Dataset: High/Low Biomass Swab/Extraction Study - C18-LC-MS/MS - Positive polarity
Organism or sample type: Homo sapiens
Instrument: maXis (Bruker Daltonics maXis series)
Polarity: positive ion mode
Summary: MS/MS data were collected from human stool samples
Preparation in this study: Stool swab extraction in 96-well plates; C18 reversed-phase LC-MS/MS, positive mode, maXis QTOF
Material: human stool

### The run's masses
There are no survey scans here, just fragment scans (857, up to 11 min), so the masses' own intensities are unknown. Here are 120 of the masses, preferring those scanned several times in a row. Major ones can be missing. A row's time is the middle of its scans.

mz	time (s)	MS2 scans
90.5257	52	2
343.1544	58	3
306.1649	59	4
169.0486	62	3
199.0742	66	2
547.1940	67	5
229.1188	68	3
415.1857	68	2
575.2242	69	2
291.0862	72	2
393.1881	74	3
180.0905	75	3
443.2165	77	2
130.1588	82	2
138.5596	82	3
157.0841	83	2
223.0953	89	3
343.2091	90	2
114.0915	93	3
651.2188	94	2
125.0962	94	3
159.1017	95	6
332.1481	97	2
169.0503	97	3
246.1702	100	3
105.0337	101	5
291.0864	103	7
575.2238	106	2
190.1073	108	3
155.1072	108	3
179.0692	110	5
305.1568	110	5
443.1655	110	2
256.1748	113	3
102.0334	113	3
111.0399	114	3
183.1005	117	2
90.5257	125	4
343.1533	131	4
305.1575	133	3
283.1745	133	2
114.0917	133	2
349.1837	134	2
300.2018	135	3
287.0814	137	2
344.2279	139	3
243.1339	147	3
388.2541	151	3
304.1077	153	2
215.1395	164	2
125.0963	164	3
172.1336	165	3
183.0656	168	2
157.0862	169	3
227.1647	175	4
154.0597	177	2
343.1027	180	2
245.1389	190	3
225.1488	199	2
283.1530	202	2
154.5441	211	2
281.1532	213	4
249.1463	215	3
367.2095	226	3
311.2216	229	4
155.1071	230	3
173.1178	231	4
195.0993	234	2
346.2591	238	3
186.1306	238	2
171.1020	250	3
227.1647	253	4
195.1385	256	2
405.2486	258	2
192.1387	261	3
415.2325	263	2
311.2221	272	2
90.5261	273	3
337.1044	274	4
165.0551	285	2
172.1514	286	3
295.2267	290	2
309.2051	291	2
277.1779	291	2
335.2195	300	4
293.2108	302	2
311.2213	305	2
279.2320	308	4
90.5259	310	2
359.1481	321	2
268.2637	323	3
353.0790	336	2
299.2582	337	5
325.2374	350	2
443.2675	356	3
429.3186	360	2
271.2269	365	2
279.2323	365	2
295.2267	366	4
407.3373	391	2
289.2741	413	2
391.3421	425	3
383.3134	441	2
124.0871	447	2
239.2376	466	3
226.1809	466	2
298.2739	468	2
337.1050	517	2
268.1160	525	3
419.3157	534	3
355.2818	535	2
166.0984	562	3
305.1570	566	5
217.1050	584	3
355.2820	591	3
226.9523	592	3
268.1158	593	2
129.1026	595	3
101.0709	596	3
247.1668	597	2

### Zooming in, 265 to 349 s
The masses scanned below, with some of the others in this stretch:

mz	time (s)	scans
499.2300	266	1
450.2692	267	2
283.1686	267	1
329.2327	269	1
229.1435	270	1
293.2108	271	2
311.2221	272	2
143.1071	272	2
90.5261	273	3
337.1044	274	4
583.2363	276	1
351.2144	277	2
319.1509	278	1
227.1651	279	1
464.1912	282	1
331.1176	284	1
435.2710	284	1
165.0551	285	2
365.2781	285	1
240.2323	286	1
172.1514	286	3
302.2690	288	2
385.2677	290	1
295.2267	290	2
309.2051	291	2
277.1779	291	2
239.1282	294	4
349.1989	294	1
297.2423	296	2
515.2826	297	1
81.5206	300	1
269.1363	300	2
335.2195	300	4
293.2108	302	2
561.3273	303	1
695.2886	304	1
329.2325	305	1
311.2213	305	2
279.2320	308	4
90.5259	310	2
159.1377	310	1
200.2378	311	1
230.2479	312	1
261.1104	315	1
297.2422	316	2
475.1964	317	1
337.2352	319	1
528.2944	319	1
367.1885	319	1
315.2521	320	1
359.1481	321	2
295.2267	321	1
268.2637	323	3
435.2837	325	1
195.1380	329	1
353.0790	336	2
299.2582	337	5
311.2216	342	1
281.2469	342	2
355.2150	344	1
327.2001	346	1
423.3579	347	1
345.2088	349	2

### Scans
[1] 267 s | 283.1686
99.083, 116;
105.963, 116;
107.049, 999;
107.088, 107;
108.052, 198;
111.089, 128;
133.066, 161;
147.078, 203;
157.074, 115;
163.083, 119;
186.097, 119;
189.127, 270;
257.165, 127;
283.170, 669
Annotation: Tentative composition C19H23O2+.

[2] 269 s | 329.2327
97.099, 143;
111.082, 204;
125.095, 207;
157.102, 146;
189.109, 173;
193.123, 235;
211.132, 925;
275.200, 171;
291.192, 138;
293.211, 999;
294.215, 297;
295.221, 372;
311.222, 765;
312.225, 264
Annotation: Tentative composition C18H33O5+.
Peaks:
  311.222 C18H31O4+ loss of H2O
  293.211 C18H29O3+ loss of 2 H2O
  275.200 C18H27O2+ loss of 3 H2O
  211.132 C12H19O3+ loss of C6H14O2
  157.102 C12H13+
  125.095 C8H13O+
  111.082 C7H11O+

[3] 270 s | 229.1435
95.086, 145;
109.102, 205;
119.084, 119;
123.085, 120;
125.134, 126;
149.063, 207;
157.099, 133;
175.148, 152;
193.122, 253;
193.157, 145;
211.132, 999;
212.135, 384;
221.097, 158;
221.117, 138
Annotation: Tentative composition C12H21O4+. Some main peaks are unassigned, so the spectrum may be mixed.

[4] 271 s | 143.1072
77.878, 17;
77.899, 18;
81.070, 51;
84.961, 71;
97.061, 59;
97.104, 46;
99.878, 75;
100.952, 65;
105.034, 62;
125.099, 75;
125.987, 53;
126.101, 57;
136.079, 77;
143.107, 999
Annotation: C8H15O2+; most likely C8H14O2 as [M+H]+. No structure assigned.

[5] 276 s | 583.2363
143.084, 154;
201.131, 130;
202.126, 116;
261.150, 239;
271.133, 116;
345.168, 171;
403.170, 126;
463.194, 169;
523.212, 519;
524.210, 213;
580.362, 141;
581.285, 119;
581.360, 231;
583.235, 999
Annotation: Losses from the precursor: C2H4O2 to 523.212, C6H12O6 to 403.170.

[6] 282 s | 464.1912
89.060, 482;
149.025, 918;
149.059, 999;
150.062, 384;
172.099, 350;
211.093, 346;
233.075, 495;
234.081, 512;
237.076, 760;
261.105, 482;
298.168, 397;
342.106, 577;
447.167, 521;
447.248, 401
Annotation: Losses from the precursor: NH3 to 447.167. Low-mass fragments fit 89.060 C4H9O2+. Commonly read as 89.060 (polyethylene glycol unit), though other structures fit.

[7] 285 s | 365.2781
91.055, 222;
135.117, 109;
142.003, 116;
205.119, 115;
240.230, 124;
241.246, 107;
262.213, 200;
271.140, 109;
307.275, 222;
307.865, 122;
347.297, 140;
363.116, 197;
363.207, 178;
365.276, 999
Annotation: [M+Na]+ of C19H38N2O3; a weak lead is Lauramidopropyl betaine, CCCCCCCCCCCC(=O)NCCC[N+](C)(C)CC(=O)[O-] or something close to it.

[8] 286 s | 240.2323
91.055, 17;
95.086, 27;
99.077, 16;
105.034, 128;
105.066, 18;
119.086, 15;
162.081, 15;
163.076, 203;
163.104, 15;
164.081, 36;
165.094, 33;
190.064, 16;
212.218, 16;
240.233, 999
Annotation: Low-mass fragments fit 95.086 C7H11+.

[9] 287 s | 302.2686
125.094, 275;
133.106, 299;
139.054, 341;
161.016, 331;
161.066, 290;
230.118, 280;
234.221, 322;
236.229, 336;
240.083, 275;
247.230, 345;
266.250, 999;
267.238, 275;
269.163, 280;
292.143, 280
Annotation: Tentative composition C17H36NO3+. This scan alone may not settle the call. Some main peaks are unassigned, so the spectrum may be mixed.

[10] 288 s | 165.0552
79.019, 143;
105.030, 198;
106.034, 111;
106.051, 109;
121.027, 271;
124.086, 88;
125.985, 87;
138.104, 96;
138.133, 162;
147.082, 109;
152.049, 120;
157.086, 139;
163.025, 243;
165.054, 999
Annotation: Ion formula C9H9O3+; adduct and structure open.

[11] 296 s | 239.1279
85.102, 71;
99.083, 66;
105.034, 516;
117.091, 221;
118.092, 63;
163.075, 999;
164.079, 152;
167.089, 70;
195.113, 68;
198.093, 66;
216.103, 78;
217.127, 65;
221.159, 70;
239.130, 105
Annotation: C13H19O4+; most likely C13H18O4 as [M+H]+. No structure assigned. Likely class: Benzene and substituted derivatives.
Peaks:
  239.130 C13H19O4+ precursor
  163.075 C10H11O2+ loss of C3H8O2
  117.091 C6H13O2+ loss of C7H6O2
  105.034 C7H5O+ loss of C6H14O3
  85.102 C6H13+ loss of C7H6O4
Chance of each structure for C13H18O4 [M+H]+:
  1-(2-hydroxypropoxy)propan-2-yl benzoate, CC(O)COCC(C)OC(=O)c1ccccc1 0.38
  1-(1-hydroxypropan-2-yloxy)propan-2-yl benzoate, CC(CO)OCC(C)OC(=O)c1ccccc1 0.13
  2-(2-hydroxypropoxy)propyl benzoate, CC(O)COC(C)COC(=O)c1ccccc1 0.03
  not listed 0.46

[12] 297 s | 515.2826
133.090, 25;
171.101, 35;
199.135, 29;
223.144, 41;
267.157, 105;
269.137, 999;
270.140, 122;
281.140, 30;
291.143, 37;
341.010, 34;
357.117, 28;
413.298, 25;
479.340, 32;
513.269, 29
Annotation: Tentatively dibutyl (s)-malate, CCCCOC(=O)CC(O)C(=O)OCCCC (C12H22O5, [2M+Na]+). This ion alone may not settle the call.
Peaks:
  267.157 C13H24NaO4+

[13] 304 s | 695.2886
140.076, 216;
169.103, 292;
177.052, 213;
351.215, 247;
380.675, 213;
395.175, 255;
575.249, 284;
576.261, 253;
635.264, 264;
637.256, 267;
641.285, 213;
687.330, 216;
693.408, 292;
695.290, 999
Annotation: Tentative composition C32H48NaO15+. The call may need more than this one scan.

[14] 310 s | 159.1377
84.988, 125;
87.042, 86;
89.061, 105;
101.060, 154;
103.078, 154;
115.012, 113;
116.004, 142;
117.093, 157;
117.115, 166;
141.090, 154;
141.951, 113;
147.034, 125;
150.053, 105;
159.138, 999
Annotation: Ion formula C9H19O2+; adduct and structure open. This scan alone may not settle the call.

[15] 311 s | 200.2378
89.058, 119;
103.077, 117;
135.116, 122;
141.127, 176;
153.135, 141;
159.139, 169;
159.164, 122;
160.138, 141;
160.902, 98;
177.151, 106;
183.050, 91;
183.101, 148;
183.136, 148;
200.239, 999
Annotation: Tentative composition C13H30N+. Some main peaks are unassigned, so the spectrum may be mixed.

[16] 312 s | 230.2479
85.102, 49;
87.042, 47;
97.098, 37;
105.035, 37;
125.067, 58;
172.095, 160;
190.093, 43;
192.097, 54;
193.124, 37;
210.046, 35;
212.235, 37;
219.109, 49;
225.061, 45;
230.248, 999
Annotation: Tentative composition C14H32NO+.

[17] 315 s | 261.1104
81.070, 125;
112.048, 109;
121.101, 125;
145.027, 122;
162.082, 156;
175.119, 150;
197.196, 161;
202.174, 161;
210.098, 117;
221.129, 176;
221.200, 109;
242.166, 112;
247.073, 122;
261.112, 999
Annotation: Tentative composition C13H18NaO4+. This ion alone may not settle the call.

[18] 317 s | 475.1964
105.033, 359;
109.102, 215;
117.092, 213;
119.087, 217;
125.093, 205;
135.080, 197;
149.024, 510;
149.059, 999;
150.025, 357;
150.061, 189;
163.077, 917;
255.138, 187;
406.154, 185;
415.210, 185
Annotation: Low-mass fragments fit 109.102 C8H13+.

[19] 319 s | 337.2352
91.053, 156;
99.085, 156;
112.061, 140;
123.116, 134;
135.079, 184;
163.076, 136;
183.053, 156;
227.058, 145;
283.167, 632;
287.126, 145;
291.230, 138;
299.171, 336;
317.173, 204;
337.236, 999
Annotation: Ion formula C18H34NaO4+; adduct and structure open. This ion alone may not settle the call. Some main peaks are unassigned, so the spectrum may be mixed.

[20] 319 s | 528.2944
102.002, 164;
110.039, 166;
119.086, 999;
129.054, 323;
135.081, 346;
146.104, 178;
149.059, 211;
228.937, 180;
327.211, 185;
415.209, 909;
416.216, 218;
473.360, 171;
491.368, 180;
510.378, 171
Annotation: Low-mass fragments fit 119.086 C9H11+.

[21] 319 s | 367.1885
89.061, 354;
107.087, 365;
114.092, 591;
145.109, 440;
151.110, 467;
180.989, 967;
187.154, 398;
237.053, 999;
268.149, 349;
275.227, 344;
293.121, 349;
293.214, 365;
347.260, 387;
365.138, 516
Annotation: Tentative composition C16H32O7P+. This scan alone may not settle the call. Some main peaks are unassigned, so the spectrum may be mixed.

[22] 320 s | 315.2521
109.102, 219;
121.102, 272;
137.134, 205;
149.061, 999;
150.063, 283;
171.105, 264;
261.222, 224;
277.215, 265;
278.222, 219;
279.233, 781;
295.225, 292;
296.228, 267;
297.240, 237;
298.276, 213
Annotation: Tentative composition C18H35O4+.

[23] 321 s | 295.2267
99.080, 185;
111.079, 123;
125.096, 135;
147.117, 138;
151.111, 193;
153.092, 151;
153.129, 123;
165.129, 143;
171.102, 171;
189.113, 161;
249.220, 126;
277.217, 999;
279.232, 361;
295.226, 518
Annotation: Ion formula C18H31O3+; adduct and structure open.
Peaks:
  295.226 C18H31O3+ precursor
  277.217 C18H29O2+ loss of H2O
  249.220 C17H29O+ loss of CH2O2
  171.102 C9H15O3+ loss of C9H16
  165.129 C11H17O+ loss of C7H14O2
  153.092 C9H13O2+ loss of C9H18O
  151.111 C10H15O+ loss of C8H16O2
  147.117 C11H15+ loss of C7H16O3
  125.096 C8H13O+ loss of C10H18O2
  99.080 C6H11O+ loss of C12H20O2

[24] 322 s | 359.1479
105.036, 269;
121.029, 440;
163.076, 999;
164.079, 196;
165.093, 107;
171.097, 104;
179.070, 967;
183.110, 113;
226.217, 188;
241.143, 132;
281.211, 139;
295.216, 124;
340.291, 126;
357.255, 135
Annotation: C20H23O6+; most likely C20H22O6 as [M+H]+. No structure assigned. This scan alone may not settle the call.
Peaks:
  179.070 C10H11O3+ loss of C10H12O3
  163.076 C10H11O2+ loss of C10H12O4
  121.029 C7H5O2+

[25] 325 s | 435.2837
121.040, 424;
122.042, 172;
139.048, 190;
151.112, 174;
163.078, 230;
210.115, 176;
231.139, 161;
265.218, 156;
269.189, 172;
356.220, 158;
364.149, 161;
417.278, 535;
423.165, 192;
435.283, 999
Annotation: Unknown.

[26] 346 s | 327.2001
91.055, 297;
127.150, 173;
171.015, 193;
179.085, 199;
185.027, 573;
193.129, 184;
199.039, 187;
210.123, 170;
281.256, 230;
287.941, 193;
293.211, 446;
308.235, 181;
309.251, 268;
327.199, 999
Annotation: Losses from the precursor: H2S to 293.211. Low-mass fragments fit 91.055 C7H7+. Commonly read as 91.055 (benzyl or tropylium), though other structures fit. Tentative formulas, best first: C18H31O3S+, score 0.23.

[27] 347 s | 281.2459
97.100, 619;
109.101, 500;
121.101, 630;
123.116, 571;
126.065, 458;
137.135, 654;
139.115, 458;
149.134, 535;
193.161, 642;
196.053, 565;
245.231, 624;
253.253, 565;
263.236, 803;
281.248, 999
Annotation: Tentative composition C18H33O2+. Some main peaks are unassigned, so the spectrum may be mixed.

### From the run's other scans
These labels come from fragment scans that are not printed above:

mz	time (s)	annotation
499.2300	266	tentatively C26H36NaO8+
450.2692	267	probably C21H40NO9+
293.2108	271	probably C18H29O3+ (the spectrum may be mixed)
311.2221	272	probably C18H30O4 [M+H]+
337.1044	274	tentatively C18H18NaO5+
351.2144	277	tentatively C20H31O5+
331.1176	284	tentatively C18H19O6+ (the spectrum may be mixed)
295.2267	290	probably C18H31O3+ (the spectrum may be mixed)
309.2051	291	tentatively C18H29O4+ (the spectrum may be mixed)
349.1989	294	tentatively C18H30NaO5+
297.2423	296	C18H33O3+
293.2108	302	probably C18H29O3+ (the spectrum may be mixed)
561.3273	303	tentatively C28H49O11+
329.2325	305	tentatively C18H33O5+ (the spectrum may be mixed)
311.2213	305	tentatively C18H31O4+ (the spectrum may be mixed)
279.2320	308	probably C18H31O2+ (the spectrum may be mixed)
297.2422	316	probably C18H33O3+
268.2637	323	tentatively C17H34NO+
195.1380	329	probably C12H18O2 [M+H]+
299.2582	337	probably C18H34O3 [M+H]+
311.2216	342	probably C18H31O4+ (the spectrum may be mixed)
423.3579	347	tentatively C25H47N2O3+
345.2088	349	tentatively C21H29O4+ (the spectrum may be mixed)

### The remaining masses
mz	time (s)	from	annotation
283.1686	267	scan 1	tentatively C19H23O2+
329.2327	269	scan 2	tentatively C18H33O5+
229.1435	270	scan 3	tentatively C12H21O4+ (the spectrum may be mixed)
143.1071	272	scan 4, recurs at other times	probably C8H14O2 [M+H]+ (perhaps background, or a peak's tail)
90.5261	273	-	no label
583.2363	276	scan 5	no label
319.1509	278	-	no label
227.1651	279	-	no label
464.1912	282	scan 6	no label
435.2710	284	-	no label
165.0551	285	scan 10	probably C9H9O3+
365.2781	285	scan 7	tentatively Lauramidopropyl betaine or an isomer, C19H38N2O3 [M+Na]+, usually a lab contaminant
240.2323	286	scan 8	no label
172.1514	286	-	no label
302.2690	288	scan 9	tentatively C17H36NO3+ (the spectrum may be mixed)
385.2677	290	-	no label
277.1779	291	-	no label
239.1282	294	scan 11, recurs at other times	probably C13H18O4 [M+H]+ (perhaps background, or a peak's tail)
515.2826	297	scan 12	tentatively dibutyl (s)-malate, C12H22O5 [2M+Na]+, usually a lab contaminant
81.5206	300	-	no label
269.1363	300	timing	probably [M+Na]+ of the molecule that gives 515.2826 (tentatively dibutyl (s)-malate), usually a lab contaminant
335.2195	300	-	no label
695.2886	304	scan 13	tentatively C32H48NaO15+
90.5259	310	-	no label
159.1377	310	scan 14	probably C9H19O2+
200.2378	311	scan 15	tentatively C13H30N+ (the spectrum may be mixed)
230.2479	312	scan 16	tentatively C14H32NO+
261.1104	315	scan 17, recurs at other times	tentatively C13H18NaO4+ (perhaps background, or a peak's tail)
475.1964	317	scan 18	no label
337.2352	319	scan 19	probably C18H34NaO4+ (the spectrum may be mixed)
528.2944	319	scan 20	no label
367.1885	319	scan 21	tentatively C16H32O7P+ (the spectrum may be mixed)
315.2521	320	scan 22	tentatively C18H35O4+
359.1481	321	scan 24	probably C20H22O6 [M+H]+
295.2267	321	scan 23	C18H31O3+
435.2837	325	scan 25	no label
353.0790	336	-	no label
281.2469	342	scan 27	tentatively C18H33O2+ (the spectrum may be mixed)
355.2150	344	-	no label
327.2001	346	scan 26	no label

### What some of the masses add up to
- At 297 s, 2 masses probably come from one molecule, tentatively dibutyl (s)-malate (C12H22O5), usually a lab contaminant: 515.2826 [2M+Na]+ and 269.1363 [M+Na]+.